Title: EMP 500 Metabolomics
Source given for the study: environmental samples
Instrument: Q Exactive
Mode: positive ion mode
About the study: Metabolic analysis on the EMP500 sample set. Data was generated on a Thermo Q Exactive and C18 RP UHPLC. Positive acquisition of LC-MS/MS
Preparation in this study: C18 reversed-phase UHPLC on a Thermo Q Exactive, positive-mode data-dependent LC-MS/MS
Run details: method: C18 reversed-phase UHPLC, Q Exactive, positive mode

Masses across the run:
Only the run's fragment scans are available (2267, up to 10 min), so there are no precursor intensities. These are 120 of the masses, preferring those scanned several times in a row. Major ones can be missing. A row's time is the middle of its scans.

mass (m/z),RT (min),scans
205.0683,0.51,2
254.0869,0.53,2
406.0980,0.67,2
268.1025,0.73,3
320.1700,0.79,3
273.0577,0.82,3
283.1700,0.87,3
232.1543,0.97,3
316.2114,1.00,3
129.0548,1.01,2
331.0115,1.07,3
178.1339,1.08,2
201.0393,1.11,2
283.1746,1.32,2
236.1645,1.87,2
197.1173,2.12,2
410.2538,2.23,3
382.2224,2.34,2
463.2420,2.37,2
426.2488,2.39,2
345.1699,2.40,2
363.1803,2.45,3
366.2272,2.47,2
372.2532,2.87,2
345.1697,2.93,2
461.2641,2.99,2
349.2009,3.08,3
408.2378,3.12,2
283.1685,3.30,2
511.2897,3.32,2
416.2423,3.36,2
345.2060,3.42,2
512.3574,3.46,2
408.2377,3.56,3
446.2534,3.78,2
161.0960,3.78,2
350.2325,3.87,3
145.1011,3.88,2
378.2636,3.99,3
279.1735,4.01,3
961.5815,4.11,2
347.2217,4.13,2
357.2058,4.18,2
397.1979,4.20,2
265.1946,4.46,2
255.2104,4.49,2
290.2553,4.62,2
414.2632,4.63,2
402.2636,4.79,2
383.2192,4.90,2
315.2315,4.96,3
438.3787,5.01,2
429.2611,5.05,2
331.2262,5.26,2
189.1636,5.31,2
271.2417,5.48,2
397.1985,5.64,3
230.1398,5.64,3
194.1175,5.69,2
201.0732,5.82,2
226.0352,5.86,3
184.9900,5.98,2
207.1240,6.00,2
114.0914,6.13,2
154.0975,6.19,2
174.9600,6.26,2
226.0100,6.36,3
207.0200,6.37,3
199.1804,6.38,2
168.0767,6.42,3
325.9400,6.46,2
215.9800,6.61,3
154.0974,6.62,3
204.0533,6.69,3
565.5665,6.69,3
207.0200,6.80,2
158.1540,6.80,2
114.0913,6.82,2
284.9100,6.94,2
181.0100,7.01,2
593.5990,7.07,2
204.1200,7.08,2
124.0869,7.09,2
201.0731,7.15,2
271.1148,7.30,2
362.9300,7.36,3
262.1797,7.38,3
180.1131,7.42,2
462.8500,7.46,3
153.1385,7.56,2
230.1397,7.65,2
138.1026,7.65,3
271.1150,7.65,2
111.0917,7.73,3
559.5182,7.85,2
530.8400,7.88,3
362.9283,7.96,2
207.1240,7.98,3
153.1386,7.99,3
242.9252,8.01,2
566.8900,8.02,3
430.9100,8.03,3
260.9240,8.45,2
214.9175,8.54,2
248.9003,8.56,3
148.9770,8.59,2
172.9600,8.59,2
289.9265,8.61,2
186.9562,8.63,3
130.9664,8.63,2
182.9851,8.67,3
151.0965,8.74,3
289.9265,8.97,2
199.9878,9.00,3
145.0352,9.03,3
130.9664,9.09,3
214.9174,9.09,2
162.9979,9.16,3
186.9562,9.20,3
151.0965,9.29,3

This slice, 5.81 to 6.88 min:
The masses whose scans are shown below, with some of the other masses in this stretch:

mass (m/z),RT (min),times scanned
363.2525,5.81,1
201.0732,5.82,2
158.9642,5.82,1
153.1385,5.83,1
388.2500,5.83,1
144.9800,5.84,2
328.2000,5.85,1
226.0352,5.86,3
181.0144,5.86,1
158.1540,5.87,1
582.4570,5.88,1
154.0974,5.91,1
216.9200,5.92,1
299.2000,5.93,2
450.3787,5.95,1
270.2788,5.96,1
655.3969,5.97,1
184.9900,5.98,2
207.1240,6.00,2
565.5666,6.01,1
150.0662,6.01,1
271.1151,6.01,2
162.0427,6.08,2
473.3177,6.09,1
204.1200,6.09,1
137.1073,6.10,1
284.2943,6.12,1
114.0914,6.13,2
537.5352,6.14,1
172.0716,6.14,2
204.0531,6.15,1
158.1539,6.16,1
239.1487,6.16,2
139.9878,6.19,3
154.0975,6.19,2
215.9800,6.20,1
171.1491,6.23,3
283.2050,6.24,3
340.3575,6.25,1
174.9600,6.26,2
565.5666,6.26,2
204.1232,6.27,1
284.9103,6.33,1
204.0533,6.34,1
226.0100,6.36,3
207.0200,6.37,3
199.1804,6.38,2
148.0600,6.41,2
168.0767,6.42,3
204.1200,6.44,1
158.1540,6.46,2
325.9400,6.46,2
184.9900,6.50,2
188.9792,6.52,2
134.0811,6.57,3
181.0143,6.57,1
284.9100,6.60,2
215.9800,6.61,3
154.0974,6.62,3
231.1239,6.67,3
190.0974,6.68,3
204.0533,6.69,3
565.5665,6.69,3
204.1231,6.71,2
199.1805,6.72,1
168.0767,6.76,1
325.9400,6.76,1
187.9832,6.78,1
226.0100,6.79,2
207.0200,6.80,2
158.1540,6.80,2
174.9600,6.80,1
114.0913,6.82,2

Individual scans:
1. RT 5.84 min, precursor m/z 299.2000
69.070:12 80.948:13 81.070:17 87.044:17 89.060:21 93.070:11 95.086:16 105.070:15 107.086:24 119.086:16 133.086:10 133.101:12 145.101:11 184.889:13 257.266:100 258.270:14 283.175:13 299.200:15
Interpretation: Composition C20H27O2+; not identified further. May be an in-source fragment.
Fragment ions:
- 299.200 = C20H27O2+ (precursor)
- 145.101 = C11H13+
- 133.101 = C10H13+
- 119.086 = C9H11+
- 107.086 = C8H11+
- 105.070 = C8H9+
- 95.086 = C7H11+
- 93.070 = C7H9+
- 87.044 = C4H7O2+
- 81.070 = C6H9+
- 69.070 = C5H9+

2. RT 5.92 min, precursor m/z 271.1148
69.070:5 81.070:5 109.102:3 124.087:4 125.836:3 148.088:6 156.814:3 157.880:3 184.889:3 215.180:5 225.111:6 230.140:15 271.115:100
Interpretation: Likely inorganic or metal-containing ion. A better scan would help confirm this.

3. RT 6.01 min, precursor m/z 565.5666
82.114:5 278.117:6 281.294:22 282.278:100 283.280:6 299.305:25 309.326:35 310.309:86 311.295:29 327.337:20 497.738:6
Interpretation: [M+H]+ of C36H72N2O2; probably N-[2-(hexadecanoylamino)ethyl]octadecanamide, CCCCCCCCCCCCCCCCCC(=O)NCCNC(=O)CCCCCCCCCCCCCCC or a near isomer. Class: Fatty Acyls.
Fragment ions:
- 327.337 = C20H43N2O+
- 311.295 = C20H39O2+
- 310.309 = C20H40NO+
- 309.326 = C20H41N2+
- 299.305 = C18H39N2O+
- 282.278 = C18H36NO+
- 281.294 = C18H37N2+

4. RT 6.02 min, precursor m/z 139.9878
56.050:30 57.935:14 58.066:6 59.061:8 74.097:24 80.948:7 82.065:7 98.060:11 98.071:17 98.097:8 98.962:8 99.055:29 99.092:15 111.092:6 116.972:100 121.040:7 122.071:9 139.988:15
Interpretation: Probably not a sample metabolite as such: nickel adduct ion, NiC4H6N2+.

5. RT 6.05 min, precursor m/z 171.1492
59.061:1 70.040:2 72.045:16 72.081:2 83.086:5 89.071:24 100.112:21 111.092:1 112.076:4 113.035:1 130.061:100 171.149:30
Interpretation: Likely formula C9H18N2O ([M+H]+, ion C9H19N2O+). Much of the strong signal is not assigned to this ion.

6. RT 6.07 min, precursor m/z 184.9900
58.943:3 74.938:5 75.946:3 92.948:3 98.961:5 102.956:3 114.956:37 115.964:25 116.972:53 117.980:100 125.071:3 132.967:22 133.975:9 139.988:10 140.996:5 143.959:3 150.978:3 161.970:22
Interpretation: Likely inorganic or metal-containing ion.

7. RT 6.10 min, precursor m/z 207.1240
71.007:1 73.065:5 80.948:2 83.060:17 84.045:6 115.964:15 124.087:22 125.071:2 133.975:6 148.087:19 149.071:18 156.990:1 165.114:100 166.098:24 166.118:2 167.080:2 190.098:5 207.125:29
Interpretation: Likely formula C10H14N4O ([M+H]+, ion C10H15N4O+).
Fragment ions:
- 207.125 = C10H15N4O+ (precursor)
- 190.098 = C10H12N3O+ loss of NH3
- 166.098 = C8H12N3O+ loss of C2H3N
- 165.114 = C8H13N4+ loss of C2H2O
- 149.071 = C8H9N2O+ loss of C2H6N2
- 148.087 = C8H10N3+ loss of C2H5NO
- 124.087 = C6H10N3+ loss of C4H5NO
- 84.045 = C4H6NO+
- 83.060 = C4H7N2+
- 73.065 = C4H9O+

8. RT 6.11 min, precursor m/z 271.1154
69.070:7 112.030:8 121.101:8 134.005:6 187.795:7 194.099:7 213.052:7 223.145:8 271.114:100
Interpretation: Likely inorganic or metal-containing ion. A better scan would help confirm this.

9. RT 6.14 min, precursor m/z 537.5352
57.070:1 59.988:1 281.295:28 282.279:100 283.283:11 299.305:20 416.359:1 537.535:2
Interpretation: [M+H]+ of C34H68N2O2; a weak lead is N-[2-(hexadecanoylamino)ethyl]hexadecanamide, CCCCCCCCCCCCCCCC(=O)NCCNC(=O)CCCCCCCCCCCCCCC or something close to it. Class: Fatty Acyls.
Fragment ions:
- 537.535 = C34H69N2O2+ (precursor)
- 299.305 = C18H39N2O+
- 282.279 = C18H36NO+
- 281.295 = C18H37N2+

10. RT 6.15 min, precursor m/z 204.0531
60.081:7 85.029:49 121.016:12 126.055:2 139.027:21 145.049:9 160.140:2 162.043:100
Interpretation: Likely formula C8H11N3O ([M+K]+, ion C8H11KN3O+). Another ion of the same compound would help confirm this.
Fragment ions:
- 162.043 = C6H9KN3+ loss of C2H2O
- 139.027 = C4H8KN2O+ loss of C4H3N
- 121.016 = C4H6KN2+ loss of C4H5NO

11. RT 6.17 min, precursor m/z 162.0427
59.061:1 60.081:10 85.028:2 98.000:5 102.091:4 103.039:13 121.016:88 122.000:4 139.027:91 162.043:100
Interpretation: Composition C6H9KN3+; not identified further. Another ion of the same compound would help confirm this.

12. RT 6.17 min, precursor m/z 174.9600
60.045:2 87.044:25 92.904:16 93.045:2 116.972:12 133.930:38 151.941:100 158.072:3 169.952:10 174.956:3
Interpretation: Likely inorganic or metal-containing ion.

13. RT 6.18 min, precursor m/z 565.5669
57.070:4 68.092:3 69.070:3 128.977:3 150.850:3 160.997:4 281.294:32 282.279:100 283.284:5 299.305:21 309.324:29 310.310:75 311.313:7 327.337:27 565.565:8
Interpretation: [M+H]+ of C36H72N2O2; probably N-[2-(hexadecanoylamino)ethyl]octadecanamide, CCCCCCCCCCCCCCCCCC(=O)NCCNC(=O)CCCCCCCCCCCCCCC or a near isomer. Class: Fatty Acyls.
Fragment ions:
- 565.565 = C36H73N2O2+ (precursor)
- 327.337 = C20H43N2O+
- 310.310 = C20H40NO+
- 299.305 = C18H39N2O+
- 282.279 = C18H36NO+
- 281.294 = C18H37N2+

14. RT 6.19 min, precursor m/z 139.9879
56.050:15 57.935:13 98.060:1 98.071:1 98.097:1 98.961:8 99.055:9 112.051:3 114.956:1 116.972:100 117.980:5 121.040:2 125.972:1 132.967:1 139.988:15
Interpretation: Not annotated.

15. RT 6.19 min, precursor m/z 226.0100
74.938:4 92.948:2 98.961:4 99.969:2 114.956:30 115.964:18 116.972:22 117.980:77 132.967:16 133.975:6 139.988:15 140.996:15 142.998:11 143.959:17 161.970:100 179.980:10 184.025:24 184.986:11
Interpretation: Likely inorganic or metal-containing ion.

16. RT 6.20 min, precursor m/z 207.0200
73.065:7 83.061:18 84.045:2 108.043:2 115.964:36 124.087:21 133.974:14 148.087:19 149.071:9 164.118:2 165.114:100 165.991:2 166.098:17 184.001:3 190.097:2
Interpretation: Unassigned.

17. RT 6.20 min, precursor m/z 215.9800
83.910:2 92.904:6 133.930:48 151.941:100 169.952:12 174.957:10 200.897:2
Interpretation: Likely inorganic or metal-containing ion.

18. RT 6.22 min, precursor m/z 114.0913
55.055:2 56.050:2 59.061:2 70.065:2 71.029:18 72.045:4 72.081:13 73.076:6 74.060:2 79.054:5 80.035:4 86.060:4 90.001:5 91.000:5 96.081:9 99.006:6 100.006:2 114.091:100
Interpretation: Composition C6H12NO+; not identified further.

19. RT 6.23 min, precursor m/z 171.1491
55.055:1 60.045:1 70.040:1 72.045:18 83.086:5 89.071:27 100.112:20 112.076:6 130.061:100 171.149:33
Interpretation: Likely formula C9H18N2O ([M+H]+, ion C9H19N2O+). Much of the strong signal is not assigned to this ion.

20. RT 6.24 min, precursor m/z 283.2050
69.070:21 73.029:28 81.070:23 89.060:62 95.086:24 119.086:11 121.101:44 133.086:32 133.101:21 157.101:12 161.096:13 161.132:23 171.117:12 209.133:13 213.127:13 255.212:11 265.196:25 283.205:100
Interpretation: Composition C20H27O+; not identified further.
Fragment ions:
- 283.205 = C20H27O+ (precursor)
- 265.196 = C20H25+ loss of H2O
- 255.212 = C19H27+ loss of CO
- 213.127 = C15H17O+ loss of C5H10
- 209.133 = C16H17+ loss of C4H10O
- 171.117 = C13H15+
- 161.132 = C12H17+
- 161.096 = C11H13O+
- 157.101 = C12H13+
- 133.101 = C10H13+
- 121.101 = C9H13+
- 119.086 = C9H11+
- 95.086 = C7H11+
- 81.070 = C6H9+
- 69.070 = C5H9+

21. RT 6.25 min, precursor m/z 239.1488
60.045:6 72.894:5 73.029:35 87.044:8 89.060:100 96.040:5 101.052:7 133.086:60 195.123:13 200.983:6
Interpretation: Likely pentaethylene glycol, OCCOCCOCCOCCOCCO (C10H22O6, [M+H]+). Class: Organooxygen compounds.
Candidates for C10H22O6 [M+H]+, with the chance of each:
- pentaethylene glycol, OCCOCCOCCOCCOCCO (0.86)
- other (0.14)
Fragment ions:
- 195.123 = C8H19O5+ loss of C2H4O
- 133.086 = C6H13O3+ (piece *CCOCCOCCO)
- 89.060 = C4H9O2+ (piece *CCOCCO)
- 87.044 = C4H7O2+
- 73.029 = C3H5O2+

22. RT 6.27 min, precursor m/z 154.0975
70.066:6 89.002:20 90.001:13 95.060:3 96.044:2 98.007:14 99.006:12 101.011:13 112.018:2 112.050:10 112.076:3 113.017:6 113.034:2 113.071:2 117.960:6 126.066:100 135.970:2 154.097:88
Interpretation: Likely formula C7H11N3O ([M+H]+, ion C7H12N3O+).
Fragment ions:
- 154.097 = C7H12N3O+ (precursor)
- 126.066 = C5H8N3O+ loss of C2H4
- 112.050 = C4H6N3O+ loss of C3H6
- 70.066 = C4H8N+ loss of C3H4N2O

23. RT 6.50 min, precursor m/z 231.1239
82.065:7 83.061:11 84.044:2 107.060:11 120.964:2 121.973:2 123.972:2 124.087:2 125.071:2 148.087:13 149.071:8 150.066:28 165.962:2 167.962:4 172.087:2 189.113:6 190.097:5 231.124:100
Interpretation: Likely formula C12H14N4O ([M+H]+, ion C12H15N4O+).
Candidates for C12H14N4O [M+H]+, with the chance of each:
- Cc1cc(-n2c(C)nc(C)cc2=O)nc(C)n1 (in silico) (0.06)
- Cc1cc(N2N=C(C3CC3)CC2=O)nc(C)n1 (0.04)
- other (0.90)
Fragment ions:
- 231.124 = C12H15N4O+ (precursor)
- 190.097 = C10H12N3O+ loss of C2H3N
- 189.113 = C10H13N4+ loss of C2H2O
- 172.087 = C10H10N3+ loss of C2H5NO
- 150.066 = C7H8N3O+ loss of C5H7N
- 149.071 = C8H9N2O+ loss of C4H6N2
- 148.087 = C8H10N3+ loss of C4H5NO
- 125.071 = C6H9N2O+
- 124.087 = C6H10N3+
- 107.060 = C6H7N2+
- 84.044 = C4H6NO+
- 83.061 = C4H7N2+
- 82.065 = C5H8N+

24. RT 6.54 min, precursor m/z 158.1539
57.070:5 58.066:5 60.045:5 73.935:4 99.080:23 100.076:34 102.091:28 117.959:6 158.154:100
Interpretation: Composition C9H20NO+; not identified further.
Fragment ions:
- 158.154 = C9H20NO+ (precursor)
- 102.091 = C5H12NO+ loss of C4H8
- 100.076 = C5H10NO+ loss of C4H10
- 99.080 = C6H11O+ loss of C3H9N
- 60.045 = C2H6NO+ loss of C7H14
- 58.066 = C3H8N+
- 57.070 = C4H9+

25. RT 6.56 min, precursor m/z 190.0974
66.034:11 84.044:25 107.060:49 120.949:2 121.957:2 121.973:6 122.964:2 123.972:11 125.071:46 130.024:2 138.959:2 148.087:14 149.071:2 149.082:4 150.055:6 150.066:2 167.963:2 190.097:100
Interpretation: Composition C10H12N3O+; not identified further.
Fragment ions:
- 190.097 = C10H12N3O+ (precursor)
- 149.071 = C8H9N2O+ loss of C2H3N
- 148.087 = C8H10N3+ loss of C2H2O
- 125.071 = C6H9N2O+ loss of C4H3N
- 107.060 = C6H7N2+ loss of C4H5NO
- 84.044 = C4H6NO+
- 66.034 = C4H4N+

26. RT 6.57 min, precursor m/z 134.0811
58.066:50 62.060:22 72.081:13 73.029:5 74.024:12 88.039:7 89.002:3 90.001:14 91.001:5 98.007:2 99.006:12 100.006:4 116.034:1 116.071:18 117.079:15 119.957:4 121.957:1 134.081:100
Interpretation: Composition C5H12NO3+; not identified further.
Fragment ions:
- 134.081 = C5H12NO3+ (precursor)
- 116.071 = C5H10NO2+ loss of H2O
- 88.039 = C3H6NO2+ loss of C2H6O
- 74.024 = C2H4NO2+ loss of C3H8O
- 73.029 = C3H5O2+ loss of C2H7NO
- 72.081 = C4H10N+ loss of CH2O3
- 62.060 = C2H8NO+ loss of C3H4O2
- 58.066 = C3H8N+ loss of C2H4O3

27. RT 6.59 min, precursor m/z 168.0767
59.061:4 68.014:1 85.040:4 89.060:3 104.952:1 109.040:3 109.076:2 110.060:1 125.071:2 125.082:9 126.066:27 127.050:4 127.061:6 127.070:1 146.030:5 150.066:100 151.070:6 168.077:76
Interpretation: Likely formula C7H9N3O2 ([M+H]+, ion C7H10N3O2+).
Candidates for C7H9N3O2 [M+H]+, with the chance of each:
- N-(6-methoxypyrimidin-4-yl)acetamide, COc1cc(NC(C)=O)ncn1 (0.06)
- CC(=O)c1c(N)nc(C)[nH]c1=O (in silico) (0.04)
- N-(2-methyl-6-oxo-1H-pyrimidin-4-yl)acetamide, CC(=O)Nc1cc(=O)[nH]c(C)n1 (in silico) (0.03)
- other (0.87)
Fragment ions:
- 168.077 = C7H10N3O2+ (precursor)
- 150.066 = C7H8N3O+ loss of H2O
- 127.050 = C5H7N2O2+ loss of C2H3N
- 126.066 = C5H8N3O+ loss of C2H2O

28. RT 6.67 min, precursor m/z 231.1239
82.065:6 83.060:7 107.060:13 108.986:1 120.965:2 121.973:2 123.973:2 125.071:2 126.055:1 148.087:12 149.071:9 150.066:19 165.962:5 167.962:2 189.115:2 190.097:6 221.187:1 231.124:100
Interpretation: Composition C12H15N4O+; not identified further.
Fragment ions:
- 231.124 = C12H15N4O+ (precursor)
- 190.097 = C10H12N3O+ loss of C2H3N
- 150.066 = C7H8N3O+ loss of C5H7N
- 149.071 = C8H9N2O+ loss of C4H6N2
- 148.087 = C8H10N3+ loss of C4H5NO
- 125.071 = C6H9N2O+
- 107.060 = C6H7N2+
- 83.060 = C4H7N2+
- 82.065 = C5H8N+

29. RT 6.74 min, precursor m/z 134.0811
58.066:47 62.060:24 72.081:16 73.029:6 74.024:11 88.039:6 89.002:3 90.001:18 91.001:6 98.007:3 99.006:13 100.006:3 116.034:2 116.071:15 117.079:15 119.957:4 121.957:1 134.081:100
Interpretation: Composition C5H12NO3+; not identified further.
Fragment ions:
- 134.081 = C5H12NO3+ (precursor)
- 116.071 = C5H10NO2+ loss of H2O
- 88.039 = C3H6NO2+ loss of C2H6O
- 74.024 = C2H4NO2+ loss of C3H8O
- 73.029 = C3H5O2+ loss of C2H7NO
- 72.081 = C4H10N+ loss of CH2O3
- 62.060 = C2H8NO+ loss of C3H4O2
- 58.066 = C3H8N+ loss of C2H4O3

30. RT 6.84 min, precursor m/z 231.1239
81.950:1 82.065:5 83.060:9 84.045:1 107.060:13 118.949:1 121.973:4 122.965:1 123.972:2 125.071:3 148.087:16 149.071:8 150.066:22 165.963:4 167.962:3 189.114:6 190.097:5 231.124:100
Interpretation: Likely formula C12H14N4O ([M+H]+, ion C12H15N4O+).
Candidates for C12H14N4O [M+H]+, with the chance of each:
- Cc1cc(-n2c(C)nc(C)cc2=O)nc(C)n1 (in silico) (0.06)
- Cc1cc(N2N=C(C3CC3)CC2=O)nc(C)n1 (0.04)
- other (0.90)
Fragment ions:
- 231.124 = C12H15N4O+ (precursor)
- 190.097 = C10H12N3O+ loss of C2H3N
- 189.114 = C10H13N4+ loss of C2H2O
- 150.066 = C7H8N3O+ loss of C5H7N
- 149.071 = C8H9N2O+ loss of C4H6N2
- 148.087 = C8H10N3+ loss of C4H5NO
- 125.071 = C6H9N2O+
- 107.060 = C6H7N2+
- 83.060 = C4H7N2+
- 82.065 = C5H8N+

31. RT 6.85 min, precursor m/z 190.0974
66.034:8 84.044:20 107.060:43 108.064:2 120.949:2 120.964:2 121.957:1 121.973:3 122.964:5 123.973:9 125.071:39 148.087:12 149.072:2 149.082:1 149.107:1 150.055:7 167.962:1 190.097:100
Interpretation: Likely formula C10H11N3O ([M+H]+, ion C10H12N3O+).
Candidates for C10H11N3O [M+H]+, with the chance of each:
- Cc1cc(C)n2c(=O)cc(C)nc2n1 (in silico) (0.20)
- other (0.80)
Fragment ions:
- 190.097 = C10H12N3O+ (precursor)
- 149.072 = C8H9N2O+ loss of C2H3N
- 148.087 = C8H10N3+ loss of C2H2O
- 125.071 = C6H9N2O+ loss of C4H3N
- 107.060 = C6H7N2+ loss of C4H5NO
- 84.044 = C4H6NO+
- 66.034 = C4H4N+

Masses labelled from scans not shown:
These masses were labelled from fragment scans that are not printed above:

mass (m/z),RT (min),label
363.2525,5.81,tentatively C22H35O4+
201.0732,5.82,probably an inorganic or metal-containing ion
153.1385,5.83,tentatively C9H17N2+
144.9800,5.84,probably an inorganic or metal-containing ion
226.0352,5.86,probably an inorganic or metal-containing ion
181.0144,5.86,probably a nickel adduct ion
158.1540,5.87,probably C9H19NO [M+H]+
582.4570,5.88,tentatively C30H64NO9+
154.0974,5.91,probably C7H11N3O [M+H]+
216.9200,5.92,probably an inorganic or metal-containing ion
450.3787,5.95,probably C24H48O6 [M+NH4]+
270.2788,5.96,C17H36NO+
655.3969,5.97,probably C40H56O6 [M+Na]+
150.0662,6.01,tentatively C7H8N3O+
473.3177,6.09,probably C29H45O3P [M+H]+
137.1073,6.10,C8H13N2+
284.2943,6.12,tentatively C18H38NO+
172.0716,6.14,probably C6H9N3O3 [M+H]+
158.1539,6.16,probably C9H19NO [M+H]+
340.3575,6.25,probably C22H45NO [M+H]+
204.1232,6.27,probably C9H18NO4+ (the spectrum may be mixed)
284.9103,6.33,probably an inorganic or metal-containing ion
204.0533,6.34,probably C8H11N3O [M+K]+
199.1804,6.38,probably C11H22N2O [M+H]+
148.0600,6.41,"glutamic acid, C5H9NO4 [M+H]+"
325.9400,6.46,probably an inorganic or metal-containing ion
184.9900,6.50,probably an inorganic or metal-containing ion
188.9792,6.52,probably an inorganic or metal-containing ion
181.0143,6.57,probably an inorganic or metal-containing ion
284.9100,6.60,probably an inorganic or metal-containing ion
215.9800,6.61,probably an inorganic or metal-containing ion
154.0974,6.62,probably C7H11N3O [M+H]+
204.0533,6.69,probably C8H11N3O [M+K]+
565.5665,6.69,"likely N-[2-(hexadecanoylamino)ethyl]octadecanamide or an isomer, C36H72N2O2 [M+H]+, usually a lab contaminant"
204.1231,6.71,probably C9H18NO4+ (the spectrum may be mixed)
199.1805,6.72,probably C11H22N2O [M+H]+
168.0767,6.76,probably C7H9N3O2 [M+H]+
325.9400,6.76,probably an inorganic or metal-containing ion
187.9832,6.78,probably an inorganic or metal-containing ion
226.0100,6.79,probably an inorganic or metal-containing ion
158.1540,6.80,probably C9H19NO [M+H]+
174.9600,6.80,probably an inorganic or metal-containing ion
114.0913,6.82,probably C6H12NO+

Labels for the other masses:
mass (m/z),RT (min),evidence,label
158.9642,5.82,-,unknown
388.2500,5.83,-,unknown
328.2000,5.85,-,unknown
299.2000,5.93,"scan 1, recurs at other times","C20H27O2+ (perhaps background, or a peak's tail)"
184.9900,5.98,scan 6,probably an inorganic or metal-containing ion
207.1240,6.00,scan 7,probably C10H14N4O [M+H]+
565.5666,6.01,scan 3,"likely N-[2-(hexadecanoylamino)ethyl]octadecanamide or an isomer, C36H72N2O2 [M+H]+, usually a lab contaminant"
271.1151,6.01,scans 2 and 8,probably an inorganic or metal-containing ion
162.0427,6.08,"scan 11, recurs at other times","probably C6H9KN3+ (perhaps background, or a peak's tail)"
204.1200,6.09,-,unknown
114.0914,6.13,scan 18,probably C6H12NO+
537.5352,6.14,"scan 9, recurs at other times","tentatively N-[2-(hexadecanoylamino)ethyl]hexadecanamide or an isomer, C34H68N2O2 [M+H]+, usually a lab contaminant (perhaps background, or a peak's tail)"
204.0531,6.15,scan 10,probably C8H11N3O [M+K]+
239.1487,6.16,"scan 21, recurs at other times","likely pentaethylene glycol, C10H22O6 [M+H]+, usually a lab contaminant (perhaps background, or a peak's tail)"
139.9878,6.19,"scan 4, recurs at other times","probably a nickel adduct ion (perhaps background, or a peak's tail)"
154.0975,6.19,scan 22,probably C7H11N3O [M+H]+
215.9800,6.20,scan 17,probably an inorganic or metal-containing ion
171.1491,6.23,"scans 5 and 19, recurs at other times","probably C9H18N2O [M+H]+ (the spectrum may be mixed) (perhaps background, or a peak's tail)"
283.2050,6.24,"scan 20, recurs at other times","C20H27O+ (perhaps background, or a peak's tail)"
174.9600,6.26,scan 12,probably an inorganic or metal-containing ion
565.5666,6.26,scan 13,"likely N-[2-(hexadecanoylamino)ethyl]octadecanamide or an isomer, C36H72N2O2 [M+H]+, usually a lab contaminant"
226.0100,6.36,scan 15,probably an inorganic or metal-containing ion
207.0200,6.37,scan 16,unknown
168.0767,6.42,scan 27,probably C7H9N3O2 [M+H]+
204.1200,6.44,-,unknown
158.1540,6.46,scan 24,C9H20NO+
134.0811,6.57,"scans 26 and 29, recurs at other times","C5H12NO3+ (perhaps background, or a peak's tail)"
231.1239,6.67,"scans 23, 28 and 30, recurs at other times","probably C12H14N4O [M+H]+ (perhaps background, or a peak's tail)"
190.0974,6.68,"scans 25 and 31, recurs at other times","probably C10H11N3O [M+H]+ (perhaps background, or a peak's tail)"
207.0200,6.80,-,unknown